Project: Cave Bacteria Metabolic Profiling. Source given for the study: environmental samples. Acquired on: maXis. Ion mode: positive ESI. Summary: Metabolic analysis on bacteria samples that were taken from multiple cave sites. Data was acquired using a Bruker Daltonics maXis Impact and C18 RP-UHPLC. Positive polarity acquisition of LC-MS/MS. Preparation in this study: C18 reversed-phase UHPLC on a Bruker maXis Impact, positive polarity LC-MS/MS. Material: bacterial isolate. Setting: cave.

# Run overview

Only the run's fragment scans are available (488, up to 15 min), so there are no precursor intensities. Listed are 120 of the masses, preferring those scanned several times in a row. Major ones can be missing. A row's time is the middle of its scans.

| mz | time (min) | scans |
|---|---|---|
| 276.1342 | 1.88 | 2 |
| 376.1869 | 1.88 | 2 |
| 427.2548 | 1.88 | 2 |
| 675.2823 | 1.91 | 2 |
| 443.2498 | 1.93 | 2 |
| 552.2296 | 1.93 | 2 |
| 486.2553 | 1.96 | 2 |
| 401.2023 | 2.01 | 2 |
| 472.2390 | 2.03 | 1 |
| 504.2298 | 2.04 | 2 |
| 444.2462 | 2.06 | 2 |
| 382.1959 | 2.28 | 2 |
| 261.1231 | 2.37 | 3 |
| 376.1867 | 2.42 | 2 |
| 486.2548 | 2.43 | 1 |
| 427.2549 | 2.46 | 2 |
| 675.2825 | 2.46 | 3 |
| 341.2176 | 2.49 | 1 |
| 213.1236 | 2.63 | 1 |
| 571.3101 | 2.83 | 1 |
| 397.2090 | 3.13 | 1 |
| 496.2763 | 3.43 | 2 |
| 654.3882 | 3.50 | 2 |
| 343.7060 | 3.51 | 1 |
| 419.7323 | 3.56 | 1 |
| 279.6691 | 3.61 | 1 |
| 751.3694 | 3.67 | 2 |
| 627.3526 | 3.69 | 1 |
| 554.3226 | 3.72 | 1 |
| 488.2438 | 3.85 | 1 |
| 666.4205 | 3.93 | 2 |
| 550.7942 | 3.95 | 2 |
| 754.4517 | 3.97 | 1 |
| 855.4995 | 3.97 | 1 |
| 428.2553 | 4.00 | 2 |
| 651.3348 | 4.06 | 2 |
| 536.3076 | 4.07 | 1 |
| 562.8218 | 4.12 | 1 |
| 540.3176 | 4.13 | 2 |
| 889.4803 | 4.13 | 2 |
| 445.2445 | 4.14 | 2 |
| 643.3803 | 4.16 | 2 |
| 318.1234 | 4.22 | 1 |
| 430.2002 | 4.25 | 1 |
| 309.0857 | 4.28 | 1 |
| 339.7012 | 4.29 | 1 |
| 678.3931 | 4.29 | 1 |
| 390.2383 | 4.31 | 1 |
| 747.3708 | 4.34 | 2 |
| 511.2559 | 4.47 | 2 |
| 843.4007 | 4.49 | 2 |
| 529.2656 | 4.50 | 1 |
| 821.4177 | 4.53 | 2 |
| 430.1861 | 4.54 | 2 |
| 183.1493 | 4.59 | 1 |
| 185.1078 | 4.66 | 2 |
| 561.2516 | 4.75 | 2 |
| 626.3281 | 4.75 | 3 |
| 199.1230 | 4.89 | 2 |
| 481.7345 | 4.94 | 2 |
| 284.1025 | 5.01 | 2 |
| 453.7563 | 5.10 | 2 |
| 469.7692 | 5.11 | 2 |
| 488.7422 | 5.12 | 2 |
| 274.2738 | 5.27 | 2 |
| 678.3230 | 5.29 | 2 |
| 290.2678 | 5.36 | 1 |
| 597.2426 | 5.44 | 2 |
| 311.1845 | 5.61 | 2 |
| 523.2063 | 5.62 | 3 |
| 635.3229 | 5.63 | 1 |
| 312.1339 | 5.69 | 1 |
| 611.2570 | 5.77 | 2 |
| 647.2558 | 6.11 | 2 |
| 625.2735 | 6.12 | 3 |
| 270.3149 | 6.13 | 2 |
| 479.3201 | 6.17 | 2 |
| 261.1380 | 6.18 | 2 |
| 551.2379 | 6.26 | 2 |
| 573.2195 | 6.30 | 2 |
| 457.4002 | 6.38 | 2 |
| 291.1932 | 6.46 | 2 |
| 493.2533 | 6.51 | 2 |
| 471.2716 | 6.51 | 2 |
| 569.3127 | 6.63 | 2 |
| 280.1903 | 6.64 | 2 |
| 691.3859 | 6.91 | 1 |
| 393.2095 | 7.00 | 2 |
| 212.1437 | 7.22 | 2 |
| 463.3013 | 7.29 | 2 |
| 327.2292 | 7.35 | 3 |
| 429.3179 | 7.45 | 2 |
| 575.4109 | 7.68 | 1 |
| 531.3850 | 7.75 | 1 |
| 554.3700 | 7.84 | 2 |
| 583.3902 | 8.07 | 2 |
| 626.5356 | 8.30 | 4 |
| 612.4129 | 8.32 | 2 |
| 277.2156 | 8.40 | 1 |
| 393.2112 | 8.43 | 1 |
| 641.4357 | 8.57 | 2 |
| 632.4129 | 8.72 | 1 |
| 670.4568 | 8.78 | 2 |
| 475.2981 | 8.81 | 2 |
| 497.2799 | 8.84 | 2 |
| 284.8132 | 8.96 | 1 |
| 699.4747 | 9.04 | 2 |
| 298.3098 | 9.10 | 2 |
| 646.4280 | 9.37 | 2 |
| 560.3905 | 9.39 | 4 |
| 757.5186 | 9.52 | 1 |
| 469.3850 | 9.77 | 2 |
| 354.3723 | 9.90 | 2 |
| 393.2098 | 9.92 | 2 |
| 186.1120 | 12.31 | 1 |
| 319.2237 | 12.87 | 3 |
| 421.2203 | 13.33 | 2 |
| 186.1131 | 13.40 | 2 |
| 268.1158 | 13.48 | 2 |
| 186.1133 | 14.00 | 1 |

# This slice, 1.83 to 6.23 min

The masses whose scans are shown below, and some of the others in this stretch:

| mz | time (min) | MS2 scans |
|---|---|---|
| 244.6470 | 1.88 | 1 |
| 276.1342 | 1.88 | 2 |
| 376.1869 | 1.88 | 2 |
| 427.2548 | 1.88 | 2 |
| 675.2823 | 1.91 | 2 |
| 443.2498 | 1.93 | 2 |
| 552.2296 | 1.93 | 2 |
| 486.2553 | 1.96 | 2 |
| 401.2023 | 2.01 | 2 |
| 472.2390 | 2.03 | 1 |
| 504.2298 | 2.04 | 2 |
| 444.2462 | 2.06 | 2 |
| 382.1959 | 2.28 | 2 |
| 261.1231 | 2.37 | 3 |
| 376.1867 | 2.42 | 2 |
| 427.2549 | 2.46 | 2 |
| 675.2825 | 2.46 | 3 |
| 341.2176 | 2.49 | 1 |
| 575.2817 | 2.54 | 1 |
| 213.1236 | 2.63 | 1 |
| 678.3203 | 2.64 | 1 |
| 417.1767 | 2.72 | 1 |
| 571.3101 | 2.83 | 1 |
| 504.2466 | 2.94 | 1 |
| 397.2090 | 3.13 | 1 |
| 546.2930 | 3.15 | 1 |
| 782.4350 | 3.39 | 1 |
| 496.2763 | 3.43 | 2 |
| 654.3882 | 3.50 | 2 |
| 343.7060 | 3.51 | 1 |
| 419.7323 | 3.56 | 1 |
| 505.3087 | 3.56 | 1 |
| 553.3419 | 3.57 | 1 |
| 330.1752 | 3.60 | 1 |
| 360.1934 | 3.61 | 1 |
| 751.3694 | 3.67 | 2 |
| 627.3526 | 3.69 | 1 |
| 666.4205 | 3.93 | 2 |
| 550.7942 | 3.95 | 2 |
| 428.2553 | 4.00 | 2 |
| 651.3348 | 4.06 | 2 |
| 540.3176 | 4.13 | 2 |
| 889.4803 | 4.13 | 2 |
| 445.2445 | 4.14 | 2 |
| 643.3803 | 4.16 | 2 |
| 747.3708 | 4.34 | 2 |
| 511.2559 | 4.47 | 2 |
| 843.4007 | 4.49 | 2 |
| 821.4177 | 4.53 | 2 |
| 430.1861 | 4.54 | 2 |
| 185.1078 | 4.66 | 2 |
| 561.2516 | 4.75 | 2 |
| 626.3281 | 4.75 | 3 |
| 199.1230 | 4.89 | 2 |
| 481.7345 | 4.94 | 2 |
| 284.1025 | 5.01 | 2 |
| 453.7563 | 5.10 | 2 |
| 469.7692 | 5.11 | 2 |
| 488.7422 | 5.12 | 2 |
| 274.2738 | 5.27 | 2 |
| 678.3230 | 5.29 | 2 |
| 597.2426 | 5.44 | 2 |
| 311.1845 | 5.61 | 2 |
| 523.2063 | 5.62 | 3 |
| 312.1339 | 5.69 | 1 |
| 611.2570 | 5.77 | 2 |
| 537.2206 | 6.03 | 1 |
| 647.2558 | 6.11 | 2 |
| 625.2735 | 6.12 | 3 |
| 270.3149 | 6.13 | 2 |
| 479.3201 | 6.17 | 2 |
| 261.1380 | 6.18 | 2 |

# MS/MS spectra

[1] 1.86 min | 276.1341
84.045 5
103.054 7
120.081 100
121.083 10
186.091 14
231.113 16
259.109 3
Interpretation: Tentatively Cyclo(S-Phe-S-Gln), NC(=O)CCC1NC(=O)C(Cc2ccccc2)NC1=O or a related isomer (C14H17N3O3, [M+H]+).
Peak formulas, by exact mass:
231.113: C13H15N2O2+ (CH3NO lost)
186.091: C12H12NO+ (C2H6N2O2 lost)
120.081: C8H10N+
103.054: C8H7+
84.045: C4H6NO+

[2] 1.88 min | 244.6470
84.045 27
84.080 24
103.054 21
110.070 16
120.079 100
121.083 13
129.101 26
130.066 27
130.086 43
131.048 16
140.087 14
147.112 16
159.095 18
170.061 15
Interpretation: No confident match or formula.

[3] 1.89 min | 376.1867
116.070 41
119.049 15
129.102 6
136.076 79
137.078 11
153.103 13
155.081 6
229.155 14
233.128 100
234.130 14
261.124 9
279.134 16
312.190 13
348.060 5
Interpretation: Tentatively Pro-Tyr-Pro, O=C(NC(Cc1ccc(O)cc1)C(=O)N1CCCC1C(=O)O)C1CCCN1 or a related isomer (C19H25N3O5, [M+H]+).
Peak formulas, by exact mass:
279.134: C14H19N2O4+ (C5H7NO lost)
261.124: C14H17N2O3+
233.128: C13H17N2O2+
229.155: C11H21N2O3+
155.081: C7H11N2O2+
153.103: C8H13N2O+
136.076: C8H10NO+
129.102: C6H13N2O+
119.049: C8H7O+
116.070: C5H10NO2+

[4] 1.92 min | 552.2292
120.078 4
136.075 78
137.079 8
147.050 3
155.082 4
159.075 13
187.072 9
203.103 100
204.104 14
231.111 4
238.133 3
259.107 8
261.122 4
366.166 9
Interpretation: Tentatively CC(NC(=O)C(N)CC(=O)O)C(=O)NC(Cc1ccc(O)cc1)C(=O)N1CCCC1C(=O)NC(CO)C(=O)O or a related isomer (C24H33N5O10, [M+H]+).
Peak formulas, by exact mass:
259.107: C14H15N2O3+
203.103: C8H15N2O4+
187.072: C7H11N2O4+
159.075: C6H11N2O3+
136.075: C8H10NO+

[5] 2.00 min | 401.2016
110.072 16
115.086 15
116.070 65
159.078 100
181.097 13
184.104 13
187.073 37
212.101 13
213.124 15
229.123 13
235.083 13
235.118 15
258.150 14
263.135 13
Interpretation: Ion C17H29N4O7+, likely [M+H]+ of C17H28N4O7; structure open. This scan alone may not settle the call.
Peak formulas, by exact mass:
263.135: C9H19N4O5+
258.150: C16H20NO2+
235.083: C9H15O7+
229.123: C15H17O2+
213.124: C10H17N2O3+
212.101: C9H14N3O3+
187.073: C7H11N2O4+
181.097: C9H13N2O2+
159.078: C6H11N2O3+
116.070: C5H10NO2+
115.086: C5H11N2O+
110.072: C5H8N3+

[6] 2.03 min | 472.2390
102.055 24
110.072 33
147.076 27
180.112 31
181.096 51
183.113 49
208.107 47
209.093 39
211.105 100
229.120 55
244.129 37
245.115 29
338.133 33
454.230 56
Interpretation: Best ion formula, uncertain: C20H34N5O8+. This scan alone may not settle the call.
Peak formulas, by exact mass:
454.230: C20H32N5O7+ (H2O lost)
244.129: C10H18N3O4+
211.105: C5H15N4O5+
209.093: C10H13N2O3+
208.107: C10H14N3O2+
183.113: C9H15N2O2+
181.096: C9H13N2O2+
180.112: C9H14N3O+
147.076: C5H11N2O3+
110.072: C5H8N3+
102.055: C4H8NO2+

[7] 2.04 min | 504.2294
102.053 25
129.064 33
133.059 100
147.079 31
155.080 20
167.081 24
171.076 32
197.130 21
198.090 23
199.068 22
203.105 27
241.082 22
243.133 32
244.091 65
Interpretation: Ion C20H34N5O10+, likely [M+H]+ of C20H33N5O10; structure open. This scan alone may not settle the call.
Peak formulas, by exact mass:
243.133: C11H19N2O4+
241.082: C10H13N2O5+
197.130: C10H17N2O2+
171.076: C7H11N2O3+
167.081: C8H11N2O2+

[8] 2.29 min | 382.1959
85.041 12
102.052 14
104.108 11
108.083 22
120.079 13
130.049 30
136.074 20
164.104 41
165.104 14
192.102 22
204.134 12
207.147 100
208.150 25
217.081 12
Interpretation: By mass alone: 104.108 C5H14NO+, 85.041 C3H5N2O+.

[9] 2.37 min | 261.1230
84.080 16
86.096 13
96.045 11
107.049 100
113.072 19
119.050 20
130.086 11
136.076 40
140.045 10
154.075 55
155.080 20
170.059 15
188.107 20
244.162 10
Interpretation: Likely cyclo(tyrosyl-prolyl), O=C1NC(Cc2ccc(O)cc2)C(=O)N2CCCC12 or a close isomer (C14H16N2O3, [M+H]+).
Peak formulas, by exact mass:
188.107: C12H14NO+ (C2H3NO2 lost)
170.059: C11H8NO+ (C3H9NO2 lost)
136.076: C8H10NO+
130.086: C6H12NO2+
119.050: C8H7O+
113.072: C5H9N2O+
107.049: C7H7O+
96.045: C5H6NO+
86.096: C5H12N+
84.080: C5H10N+

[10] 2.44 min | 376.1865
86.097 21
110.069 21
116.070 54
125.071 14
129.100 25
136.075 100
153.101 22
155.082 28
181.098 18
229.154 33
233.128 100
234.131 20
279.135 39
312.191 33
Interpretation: Tentatively Pro-Tyr-Pro, O=C(NC(Cc1ccc(O)cc1)C(=O)N1CCCC1C(=O)O)C1CCCN1 or a related isomer (C19H25N3O5, [M+H]+). This scan alone may not settle the call.
Ranked candidates for C19H25N3O5 [M+H]+:
Pro-Tyr-Pro, O=C(NC(Cc1ccc(O)cc1)C(=O)N1CCCC1C(=O)O)C1CCCN1: 23%
Tyr-Pro-Pro, NC(Cc1ccc(O)cc1)C(=O)N1CCCC1C(=O)N1CCCC1C(=O)O: 3%
none of these: 74%
Peak formulas, by exact mass:
279.135: C14H19N2O4+ (C5H7NO lost)
233.128: C13H17N2O2+
229.154: C11H21N2O3+
181.098: C9H13N2O2+
155.082: C7H11N2O2+
153.101: C8H13N2O+
136.075: C8H10NO+
125.071: C6H9N2O+
116.070: C5H10NO2+
86.097: C5H12N+

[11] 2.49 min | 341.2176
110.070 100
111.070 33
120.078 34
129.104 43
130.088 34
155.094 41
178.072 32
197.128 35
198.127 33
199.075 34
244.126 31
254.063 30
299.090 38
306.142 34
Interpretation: Best ion formula, uncertain: C16H29N4O4+. Another ion of the same compound would help confirm this.
Peak formulas, by exact mass:
198.127: C14H16N+
197.128: C10H17N2O2+
155.094: C6H11N4O+
130.088: C6H12NO2+
129.104: C6H13N2O+
120.078: C3H10N3O2+
110.070: C5H8N3+

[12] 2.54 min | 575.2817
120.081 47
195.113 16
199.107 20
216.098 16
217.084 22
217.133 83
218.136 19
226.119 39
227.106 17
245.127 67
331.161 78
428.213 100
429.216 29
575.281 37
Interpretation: Likely NC(=O)CCC(NC(=O)C1CCCN1C(=O)C1CCCN1C(=O)C(N)Cc1ccccc1)C(=O)NC(CO)C(=O)O or a close isomer (C27H38N6O8, [M+H]+).
Peak formulas, by exact mass:
575.281: C27H39N6O8+ (precursor)
226.119: C10H16N3O3+
217.133: C13H17N2O+
216.098: C8H14N3O4+
199.107: C9H15N2O3+
195.113: C10H15N2O2+
120.081: C8H10N+

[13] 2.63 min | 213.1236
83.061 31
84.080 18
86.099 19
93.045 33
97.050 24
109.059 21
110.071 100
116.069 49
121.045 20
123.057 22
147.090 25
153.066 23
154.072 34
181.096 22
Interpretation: Neutral losses: CH4O to 181.096, C5H7NO3 to 84.080. By mass alone: 84.080 C5H10N+, 83.061 C4H7N2+. Commonly read as 84.080 (lysine or pipecolate immonium), though other structures fit.

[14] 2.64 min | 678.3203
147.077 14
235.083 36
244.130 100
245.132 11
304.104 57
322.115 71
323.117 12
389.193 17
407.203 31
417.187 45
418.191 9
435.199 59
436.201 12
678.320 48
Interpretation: Best ion formula, uncertain: C29H44N9O10+.
Peak formulas, by exact mass:
678.320: C29H44N9O10+ (precursor)
147.077: C5H11N2O3+

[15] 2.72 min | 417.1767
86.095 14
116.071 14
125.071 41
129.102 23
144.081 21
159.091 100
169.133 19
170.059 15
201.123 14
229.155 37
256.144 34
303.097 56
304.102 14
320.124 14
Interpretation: Likely O=C(O)CC(NC(=O)C(Cc1c[nH]c2ccccc12)NC(=O)C1CCCN1)C(=O)O or a close isomer (C20H24N4O6, [M+H]+).
Peak formulas, by exact mass:
320.124: C15H18N3O5+ (C5H7NO lost)
303.097: C15H15N2O5+
256.144: C15H18N3O+
201.123: C9H17N2O3+
170.059: C11H8NO+
169.133: C9H17N2O+
159.091: C10H11N2+
144.081: C10H10N+
129.102: C6H13N2O+
125.071: C6H9N2O+
116.071: C5H10NO2+
86.095: C5H12N+

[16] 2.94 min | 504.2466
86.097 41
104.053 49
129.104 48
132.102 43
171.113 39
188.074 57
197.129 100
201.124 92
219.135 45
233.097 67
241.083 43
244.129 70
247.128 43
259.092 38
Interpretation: Best ion formula, uncertain: C24H34N5O7+. This spectrum alone may not be enough to confirm it.
Peak formulas, by exact mass:
259.092: C10H15N2O6+
247.128: C10H19N2O5+
244.129: C10H18N3O4+
241.083: C10H13N2O5+
233.097: C17H13O+
219.135: C9H19N2O4+
201.124: C9H17N2O3+
197.129: C10H17N2O2+
171.113: C8H15N2O2+
132.102: C6H14NO2+
129.104: C6H13N2O+
86.097: C5H12N+

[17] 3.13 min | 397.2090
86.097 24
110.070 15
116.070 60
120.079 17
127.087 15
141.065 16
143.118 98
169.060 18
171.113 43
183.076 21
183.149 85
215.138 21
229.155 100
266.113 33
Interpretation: Ion C18H29N4O6+, likely [M+H]+ of C18H28N4O6; structure open.
Peak formulas, by exact mass:
266.113: C12H16N3O4+
229.155: C11H21N2O3+
215.138: C10H19N2O3+
183.149: C10H19N2O+
183.076: C8H11N2O3+
171.113: C8H15N2O2+
169.060: C7H9N2O3+
143.118: C7H15N2O+
141.065: C6H9N2O2+
127.087: C6H11N2O+
120.079: C8H10N+
116.070: C5H10NO2+
110.070: C5H8N3+
86.097: C5H12N+

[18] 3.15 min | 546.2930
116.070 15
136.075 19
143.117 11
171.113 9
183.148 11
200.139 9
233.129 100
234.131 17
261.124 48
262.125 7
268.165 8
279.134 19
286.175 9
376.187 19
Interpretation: Tentatively CC(N)C(=O)NC(C(=O)N1CCCC1C(=O)NC(Cc1ccc(O)cc1)C(=O)N1CCCC1C(=O)O)C(C)C or a related isomer (C27H39N5O7, [M+H]+).
Peak formulas, by exact mass:
279.134: C14H19N2O4+
261.124: C14H17N2O3+
233.129: C13H17N2O2+
200.139: C9H18N3O2+
183.148: C10H19N2O+
171.113: C8H15N2O2+
143.117: C7H15N2O+
136.075: C8H10NO+
116.070: C5H10NO2+

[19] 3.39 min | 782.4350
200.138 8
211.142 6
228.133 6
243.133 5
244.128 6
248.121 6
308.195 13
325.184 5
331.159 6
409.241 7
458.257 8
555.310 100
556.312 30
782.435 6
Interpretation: Tentatively CCC(C)C(NC(=O)C(N)CC(N)=O)C(=O)N1CCCC1C(=O)N1CCCC1C(=O)NC(CC(C)C)C(=O)NC(C(=O)NC(CCC(N)=O)C(=O)O)C(C)O or a related isomer (C35H59N9O11, [M+H]+).
Ranked candidates for C35H59N9O11 [M+H]+:
CCC(C)C(NC(=O)C(N)CC(N)=O)C(=O)N1CCCC1C(=O)N1CCCC1C(=O)NC(CC(C)C)C(=O)NC(C(=O)NC(CCC(N)=O)C(=O)O)C(C)O: 26%
none of these: 74%

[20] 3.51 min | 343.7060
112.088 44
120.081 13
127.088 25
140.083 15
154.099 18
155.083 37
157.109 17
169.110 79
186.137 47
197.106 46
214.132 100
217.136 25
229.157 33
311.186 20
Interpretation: Unknown.

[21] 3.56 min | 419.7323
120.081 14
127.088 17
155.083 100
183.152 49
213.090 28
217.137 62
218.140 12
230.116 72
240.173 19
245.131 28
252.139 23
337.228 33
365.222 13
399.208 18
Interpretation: By mass alone: 127.088 C6H11N2O+.

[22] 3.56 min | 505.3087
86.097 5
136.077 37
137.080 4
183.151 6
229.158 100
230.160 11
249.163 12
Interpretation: Candidate ion formulas, none certain: C28H45N2O4S+, score 0.09.

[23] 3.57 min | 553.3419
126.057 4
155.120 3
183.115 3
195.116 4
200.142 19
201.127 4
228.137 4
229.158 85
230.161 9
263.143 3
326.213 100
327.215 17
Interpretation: Candidate ion formulas, none certain: C29H50N2O6P+, score 0.11.

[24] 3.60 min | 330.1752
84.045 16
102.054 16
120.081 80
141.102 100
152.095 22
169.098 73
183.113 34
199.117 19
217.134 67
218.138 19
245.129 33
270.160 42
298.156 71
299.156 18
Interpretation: By mass alone: 102.054 C4H8NO2+, 84.045 C4H6NO+. Commonly read as 84.045 (glutamate or glutamine fragment), though other structures fit.

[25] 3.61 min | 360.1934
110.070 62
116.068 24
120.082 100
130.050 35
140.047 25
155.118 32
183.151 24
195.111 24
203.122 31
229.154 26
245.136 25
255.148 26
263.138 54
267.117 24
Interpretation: Candidate ion formulas, none certain: C16H30N3O4S+, score 0.08.

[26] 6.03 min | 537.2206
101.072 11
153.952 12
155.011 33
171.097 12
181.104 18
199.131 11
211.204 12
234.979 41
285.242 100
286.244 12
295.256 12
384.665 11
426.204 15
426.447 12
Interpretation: By mass alone: 101.072 C4H9N2O+.

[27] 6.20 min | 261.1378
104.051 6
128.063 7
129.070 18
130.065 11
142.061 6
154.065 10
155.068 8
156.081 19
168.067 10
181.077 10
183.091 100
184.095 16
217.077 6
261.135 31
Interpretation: Tentatively 2,5-dibenzylpyrazine, c1ccc(Cc2cnc(Cc3ccccc3)cn2)cc1 or a related isomer (C18H16N2, [M+H]+).
Ranked candidates for C18H16N2 [M+H]+:
2,5-dibenzylpyrazine, c1ccc(Cc2cnc(Cc3ccccc3)cn2)cc1: 35%
4,6-dibenzylpyrimidine, c1ccc(Cc2cc(Cc3ccccc3)ncn2)cc1: 4%
none of these: 61%
Peak formulas, by exact mass:
217.077: C15H9N2+ (C3H8 lost)
183.091: C12H11N2+ (C6H6 lost)
181.077: C12H9N2+ (C6H8 lost)
156.081: C11H10N+
154.065: C11H8N+
130.065: C9H8N+
129.070: C10H9+

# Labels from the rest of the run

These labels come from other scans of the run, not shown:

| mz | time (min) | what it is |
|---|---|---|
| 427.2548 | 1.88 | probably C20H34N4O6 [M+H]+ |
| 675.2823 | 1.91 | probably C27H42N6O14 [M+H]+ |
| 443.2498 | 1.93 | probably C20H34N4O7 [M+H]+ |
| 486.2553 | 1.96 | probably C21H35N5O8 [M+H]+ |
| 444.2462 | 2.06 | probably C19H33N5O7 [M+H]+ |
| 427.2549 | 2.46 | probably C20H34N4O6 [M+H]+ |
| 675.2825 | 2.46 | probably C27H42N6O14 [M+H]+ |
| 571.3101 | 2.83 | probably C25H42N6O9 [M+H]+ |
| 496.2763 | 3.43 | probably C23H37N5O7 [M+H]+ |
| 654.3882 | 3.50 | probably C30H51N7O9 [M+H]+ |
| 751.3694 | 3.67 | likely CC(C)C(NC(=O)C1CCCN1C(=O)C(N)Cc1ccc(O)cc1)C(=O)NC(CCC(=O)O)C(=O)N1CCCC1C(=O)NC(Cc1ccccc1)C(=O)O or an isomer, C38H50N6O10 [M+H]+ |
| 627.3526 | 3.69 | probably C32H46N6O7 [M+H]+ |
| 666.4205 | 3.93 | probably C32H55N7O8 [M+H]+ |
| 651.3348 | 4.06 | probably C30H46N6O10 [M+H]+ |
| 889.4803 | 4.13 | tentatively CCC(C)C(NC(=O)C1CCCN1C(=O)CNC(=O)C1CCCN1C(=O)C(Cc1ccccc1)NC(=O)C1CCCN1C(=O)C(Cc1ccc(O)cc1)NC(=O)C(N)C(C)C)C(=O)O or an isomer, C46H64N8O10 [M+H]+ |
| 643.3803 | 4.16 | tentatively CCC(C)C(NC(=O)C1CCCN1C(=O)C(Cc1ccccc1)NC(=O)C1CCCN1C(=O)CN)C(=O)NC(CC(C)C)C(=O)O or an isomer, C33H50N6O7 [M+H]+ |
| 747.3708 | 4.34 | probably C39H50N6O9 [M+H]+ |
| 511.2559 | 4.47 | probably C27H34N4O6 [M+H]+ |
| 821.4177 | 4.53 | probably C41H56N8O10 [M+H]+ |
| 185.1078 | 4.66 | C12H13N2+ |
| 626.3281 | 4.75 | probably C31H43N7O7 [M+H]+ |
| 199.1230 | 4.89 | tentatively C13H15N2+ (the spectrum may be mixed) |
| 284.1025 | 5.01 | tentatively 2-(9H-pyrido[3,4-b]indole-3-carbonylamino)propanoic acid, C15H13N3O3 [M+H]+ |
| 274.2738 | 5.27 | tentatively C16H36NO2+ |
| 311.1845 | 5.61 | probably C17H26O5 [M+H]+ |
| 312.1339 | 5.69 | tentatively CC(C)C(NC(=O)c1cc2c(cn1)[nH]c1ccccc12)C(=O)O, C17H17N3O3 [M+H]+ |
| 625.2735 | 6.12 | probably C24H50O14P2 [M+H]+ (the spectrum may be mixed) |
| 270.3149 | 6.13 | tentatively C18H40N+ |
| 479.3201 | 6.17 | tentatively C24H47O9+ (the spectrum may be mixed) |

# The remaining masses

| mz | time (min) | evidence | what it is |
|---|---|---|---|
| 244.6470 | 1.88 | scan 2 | unlabelled |
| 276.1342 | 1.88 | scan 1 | tentatively Cyclo(S-Phe-S-Gln) or an isomer, C14H17N3O3 [M+H]+ |
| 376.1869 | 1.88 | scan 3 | tentatively Pro-Tyr-Pro or an isomer, C19H25N3O5 [M+H]+ |
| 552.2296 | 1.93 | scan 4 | tentatively CC(NC(=O)C(N)CC(=O)O)C(=O)NC(Cc1ccc(O)cc1)C(=O)N1CCCC1C(=O)NC(CO)C(=O)O or an isomer, C24H33N5O10 [M+H]+ |
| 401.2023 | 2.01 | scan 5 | probably C17H28N4O7 [M+H]+ |
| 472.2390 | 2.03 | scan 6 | tentatively C20H34N5O8+ |
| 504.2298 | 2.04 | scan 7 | probably C20H33N5O10 [M+H]+ |
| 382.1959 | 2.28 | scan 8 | unlabelled |
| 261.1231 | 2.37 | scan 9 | likely cyclo(tyrosyl-prolyl) or an isomer, C14H16N2O3 [M+H]+ |
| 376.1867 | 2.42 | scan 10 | tentatively Pro-Tyr-Pro or an isomer, C19H25N3O5 [M+H]+ |
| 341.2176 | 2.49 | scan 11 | tentatively C16H29N4O4+ |
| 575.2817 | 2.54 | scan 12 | likely NC(=O)CCC(NC(=O)C1CCCN1C(=O)C1CCCN1C(=O)C(N)Cc1ccccc1)C(=O)NC(CO)C(=O)O or an isomer, C27H38N6O8 [M+H]+ |
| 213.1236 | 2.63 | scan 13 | unlabelled |
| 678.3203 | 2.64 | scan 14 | tentatively C29H44N9O10+ |
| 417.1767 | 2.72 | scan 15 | likely O=C(O)CC(NC(=O)C(Cc1c[nH]c2ccccc12)NC(=O)C1CCCN1)C(=O)O or an isomer, C20H24N4O6 [M+H]+ |
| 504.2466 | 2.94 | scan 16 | tentatively C24H34N5O7+ |
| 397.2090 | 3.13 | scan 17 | probably C18H28N4O6 [M+H]+ |
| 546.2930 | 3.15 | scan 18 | tentatively CC(N)C(=O)NC(C(=O)N1CCCC1C(=O)NC(Cc1ccc(O)cc1)C(=O)N1CCCC1C(=O)O)C(C)C or an isomer, C27H39N5O7 [M+H]+ |
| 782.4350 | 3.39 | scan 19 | tentatively CCC(C)C(NC(=O)C(N)CC(N)=O)C(=O)N1CCCC1C(=O)N1CCCC1C(=O)NC(CC(C)C)C(=O)NC(C(=O)NC(CCC(N)=O)C(=O)O)C(C)O or an isomer, C35H59N9O11 [M+H]+ |
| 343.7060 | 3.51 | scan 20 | unlabelled |
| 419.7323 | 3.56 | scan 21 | unlabelled |
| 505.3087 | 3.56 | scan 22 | unlabelled |
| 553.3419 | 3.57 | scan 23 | unlabelled |
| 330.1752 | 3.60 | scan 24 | unlabelled |
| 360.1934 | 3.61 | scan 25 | unlabelled |
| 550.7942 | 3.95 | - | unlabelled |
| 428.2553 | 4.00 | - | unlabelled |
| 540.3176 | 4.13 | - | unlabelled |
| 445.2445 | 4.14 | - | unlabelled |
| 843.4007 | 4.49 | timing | probably [M+Na]+ of the molecule that gives 821.4177 (C41H56N8O10) |
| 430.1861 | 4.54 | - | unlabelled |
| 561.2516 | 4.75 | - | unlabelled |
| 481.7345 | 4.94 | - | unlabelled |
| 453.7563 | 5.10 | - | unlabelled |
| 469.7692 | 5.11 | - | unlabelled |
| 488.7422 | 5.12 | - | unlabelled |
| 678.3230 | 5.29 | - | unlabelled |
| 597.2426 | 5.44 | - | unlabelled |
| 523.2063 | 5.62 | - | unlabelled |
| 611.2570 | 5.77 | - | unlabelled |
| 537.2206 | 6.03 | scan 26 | unlabelled |
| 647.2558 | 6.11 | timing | probably [M+Na]+ of the molecule that gives 625.2735 (C24H50O14P2) |
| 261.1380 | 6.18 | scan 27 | tentatively 2,5-dibenzylpyrazine or an isomer, C18H16N2 [M+H]+ |

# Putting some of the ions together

- At 4.53 min, 2 masses probably come from one molecule, C41H56N8O10: 821.4177 [M+H]+ and 843.4007 [M+Na]+.
- At 6.12 min, 2 masses probably come from one molecule, C24H50O14P2: 625.2735 [M+H]+ and 647.2558 [M+Na]+.